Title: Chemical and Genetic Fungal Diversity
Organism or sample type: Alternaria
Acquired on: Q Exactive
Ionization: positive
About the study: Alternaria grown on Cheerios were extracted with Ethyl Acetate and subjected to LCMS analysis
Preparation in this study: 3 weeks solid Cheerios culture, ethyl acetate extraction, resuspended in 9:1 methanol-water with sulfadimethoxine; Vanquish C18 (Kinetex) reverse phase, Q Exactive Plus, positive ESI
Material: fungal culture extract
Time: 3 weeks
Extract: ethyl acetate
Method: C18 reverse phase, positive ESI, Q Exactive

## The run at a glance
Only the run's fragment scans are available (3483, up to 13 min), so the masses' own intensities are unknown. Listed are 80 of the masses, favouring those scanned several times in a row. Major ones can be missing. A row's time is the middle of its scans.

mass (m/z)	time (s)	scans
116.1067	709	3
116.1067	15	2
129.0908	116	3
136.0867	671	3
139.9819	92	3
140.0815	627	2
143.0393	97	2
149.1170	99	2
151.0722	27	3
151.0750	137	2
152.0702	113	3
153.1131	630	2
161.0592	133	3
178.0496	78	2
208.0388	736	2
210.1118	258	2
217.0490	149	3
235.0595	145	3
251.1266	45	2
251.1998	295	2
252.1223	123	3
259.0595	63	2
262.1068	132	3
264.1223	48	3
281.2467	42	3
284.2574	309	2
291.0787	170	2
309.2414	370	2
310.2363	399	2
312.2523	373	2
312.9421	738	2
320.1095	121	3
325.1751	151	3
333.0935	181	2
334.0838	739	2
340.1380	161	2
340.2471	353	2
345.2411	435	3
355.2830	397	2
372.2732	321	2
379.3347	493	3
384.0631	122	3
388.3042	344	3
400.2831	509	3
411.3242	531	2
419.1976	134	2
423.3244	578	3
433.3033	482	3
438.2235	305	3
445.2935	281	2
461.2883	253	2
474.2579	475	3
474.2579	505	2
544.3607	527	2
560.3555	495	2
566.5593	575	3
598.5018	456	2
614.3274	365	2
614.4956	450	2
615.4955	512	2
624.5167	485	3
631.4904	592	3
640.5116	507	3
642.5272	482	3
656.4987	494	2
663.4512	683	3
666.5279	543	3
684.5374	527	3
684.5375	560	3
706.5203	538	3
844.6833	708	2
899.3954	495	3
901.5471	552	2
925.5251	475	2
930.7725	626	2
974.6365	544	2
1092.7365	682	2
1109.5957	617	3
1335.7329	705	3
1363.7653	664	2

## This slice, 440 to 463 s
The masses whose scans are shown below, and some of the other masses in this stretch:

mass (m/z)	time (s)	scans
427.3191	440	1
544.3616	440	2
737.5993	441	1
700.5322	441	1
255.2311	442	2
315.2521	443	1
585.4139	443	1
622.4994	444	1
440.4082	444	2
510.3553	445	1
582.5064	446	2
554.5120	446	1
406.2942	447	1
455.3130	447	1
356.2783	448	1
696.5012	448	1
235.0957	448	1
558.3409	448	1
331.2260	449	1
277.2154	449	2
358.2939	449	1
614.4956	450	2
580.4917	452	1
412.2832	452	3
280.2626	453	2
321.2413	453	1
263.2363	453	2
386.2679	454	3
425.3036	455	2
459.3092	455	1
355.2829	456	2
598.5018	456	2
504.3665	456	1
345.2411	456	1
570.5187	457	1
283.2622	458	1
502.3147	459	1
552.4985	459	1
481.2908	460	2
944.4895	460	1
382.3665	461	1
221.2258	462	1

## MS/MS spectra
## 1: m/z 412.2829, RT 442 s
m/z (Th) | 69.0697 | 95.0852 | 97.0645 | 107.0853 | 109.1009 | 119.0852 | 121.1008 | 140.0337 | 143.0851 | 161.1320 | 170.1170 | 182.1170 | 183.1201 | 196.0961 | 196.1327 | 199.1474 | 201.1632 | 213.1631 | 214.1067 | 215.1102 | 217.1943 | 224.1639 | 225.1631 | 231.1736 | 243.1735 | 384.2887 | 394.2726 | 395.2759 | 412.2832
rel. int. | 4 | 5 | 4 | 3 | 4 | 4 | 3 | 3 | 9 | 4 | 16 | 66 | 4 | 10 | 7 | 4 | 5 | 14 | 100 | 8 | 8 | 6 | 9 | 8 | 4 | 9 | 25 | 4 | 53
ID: Composition C26H38NO3+; not identified further. Likely class: Prenol lipids.
Fragment ions: 412.2832: C26H38NO3+ (precursor) | 394.2726: C26H36NO2+ loss of H2O | 384.2887: C25H38NO2+ loss of CO | 243.1735: C17H23O+ | 231.1736: C16H23O+ | 225.1631: C17H21+ | 224.1639: C13H22NO2+ | 217.1943: C16H25+ | 213.1631: C16H21+ | 201.1632: C15H21+ | 196.1327: C11H18NO2+ | 196.0961: C10H14NO3+ | 182.1170: C10H16NO2+ | 170.1170: C9H16NO2+ | 143.0851: C11H11+ | 119.0852: C9H11+ | 109.1009: C8H13+ | 95.0852: C7H11+

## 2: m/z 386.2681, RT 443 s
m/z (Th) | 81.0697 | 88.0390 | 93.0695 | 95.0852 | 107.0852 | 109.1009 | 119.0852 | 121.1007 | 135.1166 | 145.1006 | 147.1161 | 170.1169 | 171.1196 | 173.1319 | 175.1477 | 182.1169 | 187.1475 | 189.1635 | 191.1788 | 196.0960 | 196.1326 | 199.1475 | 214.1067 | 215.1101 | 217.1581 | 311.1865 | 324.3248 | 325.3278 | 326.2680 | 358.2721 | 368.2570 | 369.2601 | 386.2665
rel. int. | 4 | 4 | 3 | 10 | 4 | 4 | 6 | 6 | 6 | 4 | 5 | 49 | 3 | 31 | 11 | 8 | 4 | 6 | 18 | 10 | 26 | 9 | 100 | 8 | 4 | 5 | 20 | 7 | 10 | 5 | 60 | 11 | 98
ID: Ion C24H36NO3+, likely [M+H]+ of C24H35NO3; structure open.
Fragment ions: 386.2665: C24H36NO3+ (precursor) | 368.2570: C24H34NO2+ loss of H2O | 358.2721: C23H36NO2+ loss of CO | 199.1475: C15H19+ | 196.1326: C11H18NO2+ | 196.0960: C10H14NO3+ | 191.1788: C14H23+ | 189.1635: C14H21+ | 182.1169: C10H16NO2+ | 175.1477: C13H19+ | 173.1319: C13H17+ | 170.1169: C9H16NO2+ | 147.1161: C11H15+ | 145.1006: C11H13+ | 135.1166: C10H15+ | 119.0852: C9H11+ | 109.1009: C8H13+ | 107.0852: C8H11+ | 95.0852: C7H11+ | 81.0697: C6H9+

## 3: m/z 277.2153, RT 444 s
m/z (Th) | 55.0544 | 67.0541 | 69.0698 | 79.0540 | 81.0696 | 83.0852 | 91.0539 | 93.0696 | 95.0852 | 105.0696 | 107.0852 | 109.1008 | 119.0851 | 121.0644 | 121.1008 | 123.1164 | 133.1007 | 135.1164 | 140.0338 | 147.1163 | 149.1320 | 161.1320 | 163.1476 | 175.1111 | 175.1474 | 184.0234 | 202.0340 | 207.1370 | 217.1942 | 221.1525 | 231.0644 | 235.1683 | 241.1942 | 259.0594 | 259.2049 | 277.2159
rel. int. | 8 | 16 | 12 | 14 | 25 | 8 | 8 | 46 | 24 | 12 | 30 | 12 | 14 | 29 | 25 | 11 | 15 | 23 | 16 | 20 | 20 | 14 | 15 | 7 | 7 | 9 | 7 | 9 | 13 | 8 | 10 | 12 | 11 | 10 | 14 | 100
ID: Composition C18H29O2+; not identified further.
Fragment ions: 277.2159: C18H29O2+ (precursor) | 259.2049: C18H27O+ loss of H2O | 241.1942: C18H25+ loss of 2 H2O | 235.1683: C15H23O2+ loss of C3H6 | 221.1525: C14H21O2+ loss of C4H8 | 217.1942: C16H25+ loss of C2H4O2 | 207.1370: C13H19O2+ loss of C5H10 | 175.1474: C13H19+ | 175.1111: C12H15O+ | 163.1476: C12H19+ | 161.1320: C12H17+ | 149.1320: C11H17+ | 147.1163: C11H15+ | 135.1164: C10H15+ | 133.1007: C10H13+ | 123.1164: C9H15+ | 121.0644: C8H9O+ | 119.0851: C9H11+ | 109.1008: C8H13+ | 107.0852: C8H11+ | 105.0696: C8H9+ | 95.0852: C7H11+ | 93.0696: C7H9+ | 91.0539: C7H7+ | 83.0852: C6H11+ | 81.0696: C6H9+ | 79.0540: C6H7+ | 69.0698: C5H9+ | 67.0541: C5H7+ | 55.0544: C4H7+

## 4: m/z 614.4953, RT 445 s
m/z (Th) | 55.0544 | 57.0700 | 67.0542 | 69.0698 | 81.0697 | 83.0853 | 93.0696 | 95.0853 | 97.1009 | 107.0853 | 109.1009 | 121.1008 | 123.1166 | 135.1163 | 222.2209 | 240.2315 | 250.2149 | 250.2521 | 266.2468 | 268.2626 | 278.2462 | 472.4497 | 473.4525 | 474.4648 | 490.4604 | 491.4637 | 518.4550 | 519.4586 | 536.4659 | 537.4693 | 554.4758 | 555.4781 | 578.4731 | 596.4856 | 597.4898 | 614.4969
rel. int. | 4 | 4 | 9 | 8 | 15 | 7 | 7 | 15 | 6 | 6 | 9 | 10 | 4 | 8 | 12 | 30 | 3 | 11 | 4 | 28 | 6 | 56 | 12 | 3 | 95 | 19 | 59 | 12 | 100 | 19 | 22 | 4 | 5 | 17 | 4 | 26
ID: Losses from the precursor: H2O to 596.4856, C2H4O2 to 554.4758. Fragments with one fitting formula: 135.1163 C10H15+, 109.1009 C8H13+, 107.0853 C8H11+, 97.1009 C7H13+, 95.0853 C7H11+, 93.0696 C7H9+, 83.0853 C6H11+, 81.0697 C6H9+, 69.0698 C5H9+, 67.0542 C5H7+. No confident formula. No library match.

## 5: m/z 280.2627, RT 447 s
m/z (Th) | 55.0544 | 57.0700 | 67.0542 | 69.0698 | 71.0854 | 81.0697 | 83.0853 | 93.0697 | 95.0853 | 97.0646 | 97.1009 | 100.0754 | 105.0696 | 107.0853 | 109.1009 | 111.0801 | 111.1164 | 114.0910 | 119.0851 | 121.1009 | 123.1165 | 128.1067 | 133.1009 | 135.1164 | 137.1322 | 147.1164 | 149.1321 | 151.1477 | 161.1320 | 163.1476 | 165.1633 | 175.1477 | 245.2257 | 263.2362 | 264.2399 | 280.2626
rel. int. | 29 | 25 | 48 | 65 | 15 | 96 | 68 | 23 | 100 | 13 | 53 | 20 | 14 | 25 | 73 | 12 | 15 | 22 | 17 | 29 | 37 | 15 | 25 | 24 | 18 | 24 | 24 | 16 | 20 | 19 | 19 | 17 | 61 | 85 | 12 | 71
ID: Tentatively the lipid FA 18:2 amide (C18H33NO, [M+H]+).
Fragment ions: 280.2626: C18H34NO+ (precursor) | 263.2362: C18H31O+ loss of NH3 | 245.2257: C18H29+ loss of H2O + NH3 | 165.1633: C12H21+ | 163.1476: C12H19+ | 151.1477: C11H19+ | 149.1321: C11H17+ | 147.1164: C11H15+ | 137.1322: C10H17+ | 135.1164: C10H15+ | 133.1009: C10H13+ | 128.1067: C7H14NO+ | 123.1165: C9H15+ | 119.0851: C9H11+ | 114.0910: C6H12NO+ | 111.1164: C8H15+ | 111.0801: C7H11O+ | 109.1009: C8H13+ | 107.0853: C8H11+ | 105.0696: C8H9+ | 100.0754: C5H10NO+ | 97.1009: C7H13+ | 97.0646: C6H9O+ | 95.0853: C7H11+ | 93.0697: C7H9+ | 83.0853: C6H11+ | 81.0697: C6H9+ | 71.0854: C5H11+ | 69.0698: C5H9+ | 67.0542: C5H7+ | 57.0700: C4H9+ | 55.0544: C4H7+

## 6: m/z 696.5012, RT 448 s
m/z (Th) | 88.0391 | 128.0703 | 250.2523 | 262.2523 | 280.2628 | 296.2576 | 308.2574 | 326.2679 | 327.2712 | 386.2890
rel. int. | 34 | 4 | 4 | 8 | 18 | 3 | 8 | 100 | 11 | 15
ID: Fragments with one fitting formula: 88.0391 C3H6NO2+. Tentative formulas, best first: C39H70NO9+, score 0.46. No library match.

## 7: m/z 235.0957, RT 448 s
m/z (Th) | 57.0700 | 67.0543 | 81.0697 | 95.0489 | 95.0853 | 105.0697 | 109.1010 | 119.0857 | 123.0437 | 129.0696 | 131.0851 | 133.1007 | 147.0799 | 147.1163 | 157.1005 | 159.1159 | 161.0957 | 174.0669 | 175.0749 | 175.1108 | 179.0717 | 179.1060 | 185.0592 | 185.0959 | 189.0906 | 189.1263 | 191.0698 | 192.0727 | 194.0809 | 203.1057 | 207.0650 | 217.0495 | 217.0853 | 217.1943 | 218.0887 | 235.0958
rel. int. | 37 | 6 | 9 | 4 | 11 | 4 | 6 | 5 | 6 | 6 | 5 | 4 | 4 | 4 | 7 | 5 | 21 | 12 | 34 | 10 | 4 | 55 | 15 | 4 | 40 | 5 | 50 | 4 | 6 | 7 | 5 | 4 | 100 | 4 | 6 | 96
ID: Ion C13H15O4+, likely [M+H]+ of C13H14O4; structure open.
Fragment ions: 235.0958: C13H15O4+ (precursor) | 217.0853: C13H13O3+ loss of H2O | 207.0650: C11H11O4+ loss of C2H4 | 191.0698: C11H11O3+ loss of C2H4O | 189.0906: C12H13O2+ loss of CH2O2 | 185.0592: C12H9O2+ | 179.1060: C11H15O2+ loss of C2O2 | 175.0749: C11H11O2+ loss of C2H4O2 | 174.0669: C11H10O2+• | 161.0957: C11H13O+ loss of C2H2O3 | 157.1005: C12H13+ loss of CH2O4 | 147.1163: C11H15+ loss of C2O4 | 147.0799: C10H11O+ loss of C3H4O3 | 133.1007: C10H13+ | 131.0851: C10H11+ | 129.0696: C10H9+ | 123.0437: C7H7O2+ | 119.0857: C9H11+ | 105.0697: C8H9+ | 95.0853: C7H11+ | 95.0489: C6H7O+ | 81.0697: C6H9+ | 67.0543: C5H7+ | 57.0700: C4H9+

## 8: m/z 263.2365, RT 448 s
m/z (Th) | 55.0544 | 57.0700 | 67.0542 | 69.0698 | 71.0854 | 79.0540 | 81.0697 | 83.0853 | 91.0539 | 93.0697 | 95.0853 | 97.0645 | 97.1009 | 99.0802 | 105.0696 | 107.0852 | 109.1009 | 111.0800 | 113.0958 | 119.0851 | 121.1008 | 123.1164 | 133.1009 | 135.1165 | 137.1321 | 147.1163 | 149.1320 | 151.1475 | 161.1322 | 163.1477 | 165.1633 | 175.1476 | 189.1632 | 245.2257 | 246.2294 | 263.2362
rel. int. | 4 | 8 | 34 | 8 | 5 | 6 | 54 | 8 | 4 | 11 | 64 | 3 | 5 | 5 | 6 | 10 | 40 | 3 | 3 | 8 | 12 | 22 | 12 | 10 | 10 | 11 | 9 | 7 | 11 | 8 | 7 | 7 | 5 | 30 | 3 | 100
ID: Composition C18H31O+; not identified further. Likely class: Fatty Acyls.
Fragment ions: 263.2362: C18H31O+ (precursor) | 245.2257: C18H29+ loss of H2O | 189.1632: C14H21+ loss of C4H10O | 175.1476: C13H19+ loss of C5H12O | 165.1633: C12H21+ loss of C6H10O | 163.1477: C12H19+ | 161.1322: C12H17+ | 151.1475: C11H19+ | 149.1320: C11H17+ | 147.1163: C11H15+ | 137.1321: C10H17+ | 135.1165: C10H15+ | 133.1009: C10H13+ | 123.1164: C9H15+ | 119.0851: C9H11+ | 113.0958: C7H13O+ | 111.0800: C7H11O+ | 109.1009: C8H13+ | 107.0852: C8H11+ | 105.0696: C8H9+ | 99.0802: C6H11O+ | 97.1009: C7H13+ | 97.0645: C6H9O+ | 95.0853: C7H11+ | 93.0697: C7H9+ | 91.0539: C7H7+ | 83.0853: C6H11+ | 81.0697: C6H9+ | 79.0540: C6H7+ | 71.0854: C5H11+ | 69.0698: C5H9+ | 67.0542: C5H7+ | 57.0700: C4H9+ | 55.0544: C4H7+

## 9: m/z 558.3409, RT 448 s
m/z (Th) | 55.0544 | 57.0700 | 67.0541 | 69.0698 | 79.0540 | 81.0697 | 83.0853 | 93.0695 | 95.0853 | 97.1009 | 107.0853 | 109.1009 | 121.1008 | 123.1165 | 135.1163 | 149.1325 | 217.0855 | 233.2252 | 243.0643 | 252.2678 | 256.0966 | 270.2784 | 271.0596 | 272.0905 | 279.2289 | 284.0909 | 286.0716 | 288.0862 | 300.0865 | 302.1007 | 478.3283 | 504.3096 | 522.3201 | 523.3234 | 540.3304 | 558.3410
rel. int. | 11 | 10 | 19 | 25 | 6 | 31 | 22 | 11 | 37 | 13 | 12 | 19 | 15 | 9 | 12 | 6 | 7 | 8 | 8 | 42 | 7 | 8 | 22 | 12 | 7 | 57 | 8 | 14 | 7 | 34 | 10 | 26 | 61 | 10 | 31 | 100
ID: Composition C32H48NO7+; not identified further.
Fragment ions: 558.3410: C32H48NO7+ (precursor) | 540.3304: C32H46NO6+ loss of H2O | 522.3201: C32H44NO5+ loss of 2 H2O | 504.3096: C32H42NO4+ loss of 3 H2O | 478.3283: C28H46O6+• | 302.1007: C16H16NO5+ | 300.0865: C16H14NO5+ | 288.0862: C15H14NO5+ | 284.0909: C16H14NO4+ | 272.0905: C15H14NO4+ | 271.0596: C15H11O5+ | 270.2784: C17H36NO+ | 256.0966: C15H14NO3+ | 252.2678: C17H34N+ | 243.0643: C14H11O4+ | 233.2252: C17H29+ | 217.0855: C13H13O3+ | 149.1325: C11H17+ | 135.1163: C10H15+ | 123.1165: C9H15+ | 109.1009: C8H13+ | 107.0853: C8H11+ | 97.1009: C7H13+ | 95.0853: C7H11+ | 93.0695: C7H9+ | 83.0853: C6H11+ | 81.0697: C6H9+ | 79.0540: C6H7+ | 69.0698: C5H9+ | 67.0541: C5H7+ | 57.0700: C4H9+ | 55.0544: C4H7+
Structure candidates for C32H47NO7 [M+H]+, most likely first: CC(=O)c1c(O)c(C)c(O)c2c1OC1=CC(=O)C(=C(C)NCCCCCCCCCCCCC(C)O)C(O)C12C (in silico): 0.11 | not listed: 0.89

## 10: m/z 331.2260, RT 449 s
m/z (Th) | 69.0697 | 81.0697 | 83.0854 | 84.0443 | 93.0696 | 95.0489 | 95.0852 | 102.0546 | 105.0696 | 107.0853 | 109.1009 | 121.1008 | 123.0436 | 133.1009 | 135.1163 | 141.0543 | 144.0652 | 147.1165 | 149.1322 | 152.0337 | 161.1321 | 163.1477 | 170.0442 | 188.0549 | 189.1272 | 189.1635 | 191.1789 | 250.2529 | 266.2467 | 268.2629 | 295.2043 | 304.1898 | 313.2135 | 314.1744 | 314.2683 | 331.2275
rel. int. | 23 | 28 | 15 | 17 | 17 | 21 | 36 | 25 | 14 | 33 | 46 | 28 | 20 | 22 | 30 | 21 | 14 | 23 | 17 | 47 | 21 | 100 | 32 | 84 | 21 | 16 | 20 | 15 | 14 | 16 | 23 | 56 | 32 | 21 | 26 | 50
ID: Composition C21H31O3+; not identified further.
Fragment ions: 331.2275: C21H31O3+ (precursor) | 295.2043: C21H27O+ loss of 2 H2O | 191.1789: C14H23+ | 189.1635: C14H21+ | 189.1272: C13H17O+ | 163.1477: C12H19+ | 161.1321: C12H17+ | 149.1322: C11H17+ | 147.1165: C11H15+ | 141.0543: C7H9O3+ | 135.1163: C10H15+ | 133.1009: C10H13+ | 123.0436: C7H7O2+ | 109.1009: C8H13+ | 107.0853: C8H11+ | 105.0696: C8H9+ | 95.0852: C7H11+ | 95.0489: C6H7O+ | 93.0696: C7H9+ | 83.0854: C6H11+ | 81.0697: C6H9+ | 69.0697: C5H9+

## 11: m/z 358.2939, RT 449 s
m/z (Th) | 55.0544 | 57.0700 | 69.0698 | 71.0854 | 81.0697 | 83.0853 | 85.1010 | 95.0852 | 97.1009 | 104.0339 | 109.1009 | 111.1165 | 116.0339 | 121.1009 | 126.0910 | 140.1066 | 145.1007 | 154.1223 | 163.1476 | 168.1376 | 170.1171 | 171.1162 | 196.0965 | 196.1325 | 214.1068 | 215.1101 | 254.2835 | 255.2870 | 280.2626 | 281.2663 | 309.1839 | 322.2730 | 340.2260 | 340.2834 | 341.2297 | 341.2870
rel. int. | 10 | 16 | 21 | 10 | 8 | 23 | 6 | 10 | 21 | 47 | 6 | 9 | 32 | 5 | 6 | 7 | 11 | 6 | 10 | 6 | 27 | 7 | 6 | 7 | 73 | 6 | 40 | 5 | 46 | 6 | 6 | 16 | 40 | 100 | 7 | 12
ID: Composition C20H40NO4+; not identified further. Likely class: Fatty Acyls.
Fragment ions: 340.2834: C20H38NO3+ loss of H2O | 322.2730: C20H36NO2+ loss of 2 H2O | 280.2626: C18H34NO+ loss of C2H6O3 | 254.2835: C17H36N+ | 196.1325: C11H18NO2+ | 171.1162: C13H15+ | 170.1171: C9H16NO2+ | 168.1376: C10H18NO+ | 163.1476: C12H19+ | 154.1223: C9H16NO+ | 145.1007: C11H13+ | 140.1066: C8H14NO+ | 126.0910: C7H12NO+ | 116.0339: C4H6NO3+ | 111.1165: C8H15+ | 109.1009: C8H13+ | 104.0339: C3H6NO3+ | 97.1009: C7H13+ | 95.0852: C7H11+ | 85.1010: C6H13+ | 83.0853: C6H11+ | 81.0697: C6H9+ | 71.0854: C5H11+ | 69.0698: C5H9+ | 57.0700: C4H9+ | 55.0544: C4H7+

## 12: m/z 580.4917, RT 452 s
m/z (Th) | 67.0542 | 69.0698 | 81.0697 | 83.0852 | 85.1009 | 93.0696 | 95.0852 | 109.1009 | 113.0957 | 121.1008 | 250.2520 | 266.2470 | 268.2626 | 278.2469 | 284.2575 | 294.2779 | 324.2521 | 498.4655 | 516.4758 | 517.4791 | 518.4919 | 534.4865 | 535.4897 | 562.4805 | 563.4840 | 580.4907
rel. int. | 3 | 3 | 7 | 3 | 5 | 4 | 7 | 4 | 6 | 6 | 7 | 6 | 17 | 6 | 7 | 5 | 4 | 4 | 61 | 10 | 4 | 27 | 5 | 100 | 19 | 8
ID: Composition C35H66NO5+; not identified further.
Fragment ions: 580.4907: C35H66NO5+ (precursor) | 562.4805: C35H64NO4+ loss of H2O | 534.4865: C34H64NO3+ loss of CH2O2 | 518.4919: C34H64NO2+ loss of CH2O3 | 516.4758: C34H62NO2+ loss of CH2O2 + H2O | 324.2521: C19H34NO3+ | 294.2779: C19H36NO+ | 284.2575: C17H34NO2+ | 278.2469: C18H32NO+ | 268.2626: C17H34NO+ | 266.2470: C17H32NO+ | 250.2520: C17H32N+ | 113.0957: C7H13O+ | 95.0852: C7H11+ | 85.1009: C6H13+ | 81.0697: C6H9+

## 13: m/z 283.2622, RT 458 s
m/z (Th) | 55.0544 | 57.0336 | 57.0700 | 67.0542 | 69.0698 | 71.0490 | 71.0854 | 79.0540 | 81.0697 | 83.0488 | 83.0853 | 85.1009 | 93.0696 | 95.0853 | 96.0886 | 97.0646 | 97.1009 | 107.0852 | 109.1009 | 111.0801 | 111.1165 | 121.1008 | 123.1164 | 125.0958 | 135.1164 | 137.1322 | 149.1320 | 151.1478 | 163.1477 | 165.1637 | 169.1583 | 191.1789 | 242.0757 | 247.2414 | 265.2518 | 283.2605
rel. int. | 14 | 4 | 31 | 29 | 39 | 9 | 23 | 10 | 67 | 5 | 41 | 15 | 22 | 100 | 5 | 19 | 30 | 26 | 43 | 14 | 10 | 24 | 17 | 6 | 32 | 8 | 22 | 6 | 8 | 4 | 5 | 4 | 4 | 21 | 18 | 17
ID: Composition C18H35O2+; not identified further.
Fragment ions: 283.2605: C18H35O2+ (precursor) | 265.2518: C18H33O+ loss of H2O | 247.2414: C18H31+ loss of 2 H2O | 169.1583: C11H21O+ | 165.1637: C12H21+ | 151.1478: C11H19+ | 149.1320: C11H17+ | 137.1322: C10H17+ | 135.1164: C10H15+ | 125.0958: C8H13O+ | 123.1164: C9H15+ | 111.1165: C8H15+ | 111.0801: C7H11O+ | 109.1009: C8H13+ | 107.0852: C8H11+ | 97.1009: C7H13+ | 97.0646: C6H9O+ | 95.0853: C7H11+ | 93.0696: C7H9+ | 85.1009: C6H13+ | 83.0853: C6H11+ | 83.0488: C5H7O+ | 81.0697: C6H9+ | 79.0540: C6H7+ | 71.0854: C5H11+ | 71.0490: C4H7O+ | 69.0698: C5H9+ | 67.0542: C5H7+ | 57.0700: C4H9+ | 57.0336: C3H5O+ | 55.0544: C4H7+

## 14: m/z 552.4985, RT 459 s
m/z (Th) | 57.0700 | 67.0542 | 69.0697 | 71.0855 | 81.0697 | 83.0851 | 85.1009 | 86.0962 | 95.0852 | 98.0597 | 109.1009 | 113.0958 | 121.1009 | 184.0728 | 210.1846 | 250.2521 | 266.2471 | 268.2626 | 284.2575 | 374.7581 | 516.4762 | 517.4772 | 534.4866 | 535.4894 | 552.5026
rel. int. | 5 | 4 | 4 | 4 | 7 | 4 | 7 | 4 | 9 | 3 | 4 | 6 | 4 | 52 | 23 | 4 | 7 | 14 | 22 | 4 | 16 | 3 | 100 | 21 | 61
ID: Fragments with one fitting formula: 113.0958 C7H13O+, 95.0852 C7H11+, 85.1009 C6H13+, 81.0697 C6H9+, 57.0700 C4H9+. No confident formula. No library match.

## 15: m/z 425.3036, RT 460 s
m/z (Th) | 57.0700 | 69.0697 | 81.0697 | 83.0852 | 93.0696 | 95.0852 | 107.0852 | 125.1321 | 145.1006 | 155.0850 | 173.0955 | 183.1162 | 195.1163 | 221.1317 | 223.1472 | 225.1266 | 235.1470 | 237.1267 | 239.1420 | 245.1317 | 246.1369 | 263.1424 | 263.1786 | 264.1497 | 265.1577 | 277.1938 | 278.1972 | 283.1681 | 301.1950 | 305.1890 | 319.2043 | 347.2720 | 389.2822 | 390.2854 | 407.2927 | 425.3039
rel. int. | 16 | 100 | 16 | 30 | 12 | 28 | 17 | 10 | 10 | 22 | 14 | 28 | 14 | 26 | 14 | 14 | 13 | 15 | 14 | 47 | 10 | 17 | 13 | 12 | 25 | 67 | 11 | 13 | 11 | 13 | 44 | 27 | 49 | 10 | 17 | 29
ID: Composition C28H41O3+; not identified further.
Fragment ions: 425.3039: C28H41O3+ (precursor) | 407.2927: C28H39O2+ loss of H2O | 389.2822: C28H37O+ loss of 2 H2O | 347.2720: C26H35+ loss of C2H6O3 | 283.1681: C19H23O2+ | 277.1938: C21H25+ | 265.1577: C19H21O+ | 264.1497: C19H20O+• | 263.1786: C20H23+ | 239.1420: C17H19O+ | 237.1267: C17H17O+ | 235.1470: C18H19+ | 225.1266: C16H17O+ | 223.1472: C17H19+ | 221.1317: C17H17+ | 195.1163: C15H15+ | 183.1162: C14H15+ | 173.0955: C12H13O+ | 155.0850: C12H11+ | 145.1006: C11H13+ | 125.1321: C9H17+ | 107.0852: C8H11+ | 95.0852: C7H11+ | 93.0696: C7H9+ | 83.0852: C6H11+ | 81.0697: C6H9+ | 69.0697: C5H9+ | 57.0700: C4H9+

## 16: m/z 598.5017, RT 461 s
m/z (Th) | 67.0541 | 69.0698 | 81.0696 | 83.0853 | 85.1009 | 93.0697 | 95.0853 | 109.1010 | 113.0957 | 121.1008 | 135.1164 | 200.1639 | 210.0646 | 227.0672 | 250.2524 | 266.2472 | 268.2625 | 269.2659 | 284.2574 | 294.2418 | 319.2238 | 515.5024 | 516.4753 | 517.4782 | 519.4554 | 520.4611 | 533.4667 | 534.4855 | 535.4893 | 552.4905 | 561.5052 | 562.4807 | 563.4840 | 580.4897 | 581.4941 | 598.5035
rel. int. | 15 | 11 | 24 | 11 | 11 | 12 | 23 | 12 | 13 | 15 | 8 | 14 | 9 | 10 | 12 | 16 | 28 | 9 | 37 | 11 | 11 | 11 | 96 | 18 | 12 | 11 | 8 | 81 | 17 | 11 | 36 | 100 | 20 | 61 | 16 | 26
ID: Composition C35H68NO6+; not identified further.
Fragment ions: 598.5035: C35H68NO6+ (precursor) | 562.4807: C35H64NO4+ loss of 2 H2O | 534.4855: C34H64NO3+ loss of CH2O2 + H2O | 516.4753: C34H62NO2+ | 515.5024: C32H67O4+ loss of C3HNO2 | 294.2418: C18H32NO2+ | 284.2574: C17H34NO2+ | 268.2625: C17H34NO+ | 266.2472: C17H32NO+ | 250.2524: C17H32N+ | 200.1639: C11H22NO2+ | 135.1164: C10H15+ | 113.0957: C7H13O+ | 109.1010: C8H13+ | 95.0853: C7H11+ | 93.0697: C7H9+ | 85.1009: C6H13+ | 83.0853: C6H11+ | 81.0696: C6H9+ | 69.0698: C5H9+ | 67.0541: C5H7+

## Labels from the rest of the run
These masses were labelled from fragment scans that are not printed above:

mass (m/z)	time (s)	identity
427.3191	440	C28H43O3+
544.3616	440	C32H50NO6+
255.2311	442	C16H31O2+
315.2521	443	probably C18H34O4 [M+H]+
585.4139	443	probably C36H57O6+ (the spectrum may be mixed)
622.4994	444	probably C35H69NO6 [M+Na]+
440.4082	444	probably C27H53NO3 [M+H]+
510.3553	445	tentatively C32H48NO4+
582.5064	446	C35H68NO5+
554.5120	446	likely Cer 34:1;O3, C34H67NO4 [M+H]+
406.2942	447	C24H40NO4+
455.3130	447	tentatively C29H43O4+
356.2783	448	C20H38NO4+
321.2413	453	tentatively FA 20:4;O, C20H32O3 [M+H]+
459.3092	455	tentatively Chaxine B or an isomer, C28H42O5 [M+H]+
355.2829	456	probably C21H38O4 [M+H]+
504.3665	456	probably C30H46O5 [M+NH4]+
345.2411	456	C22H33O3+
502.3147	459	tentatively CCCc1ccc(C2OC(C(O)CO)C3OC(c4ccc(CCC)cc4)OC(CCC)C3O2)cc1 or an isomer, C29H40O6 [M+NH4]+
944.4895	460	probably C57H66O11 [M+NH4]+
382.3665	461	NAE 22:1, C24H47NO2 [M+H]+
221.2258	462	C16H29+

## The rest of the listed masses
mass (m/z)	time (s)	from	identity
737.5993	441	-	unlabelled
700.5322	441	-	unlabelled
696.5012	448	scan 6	unlabelled
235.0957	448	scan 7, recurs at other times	probably C13H14O4 [M+H]+ (perhaps background, or a peak's tail)
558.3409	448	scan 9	C32H48NO7+
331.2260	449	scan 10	C21H31O3+
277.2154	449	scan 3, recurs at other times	C18H29O2+ (perhaps background, or a peak's tail)
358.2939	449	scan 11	C20H40NO4+
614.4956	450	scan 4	unlabelled
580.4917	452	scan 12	C35H66NO5+
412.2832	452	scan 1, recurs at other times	C26H38NO3+ (perhaps background, or a peak's tail)
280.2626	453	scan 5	tentatively FA 18:2 amide, C18H33NO [M+H]+
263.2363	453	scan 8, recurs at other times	C18H31O+ (perhaps background, or a peak's tail)
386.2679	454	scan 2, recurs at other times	probably C24H35NO3 [M+H]+ (perhaps background, or a peak's tail)
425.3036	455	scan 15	C28H41O3+
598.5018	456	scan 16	C35H68NO6+
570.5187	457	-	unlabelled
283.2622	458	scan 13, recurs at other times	C18H35O2+ (perhaps background, or a peak's tail)
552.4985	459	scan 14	unlabelled
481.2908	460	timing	probably [M+Na]+ of the molecule that gives 459.3092 (tentatively Chaxine B or an isomer)

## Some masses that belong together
- At 455 s, 2 masses probably come from one molecule, tentatively Chaxine B or an isomer (C28H42O5): 459.3092 [M+H]+ and 481.2908 [M+Na]+.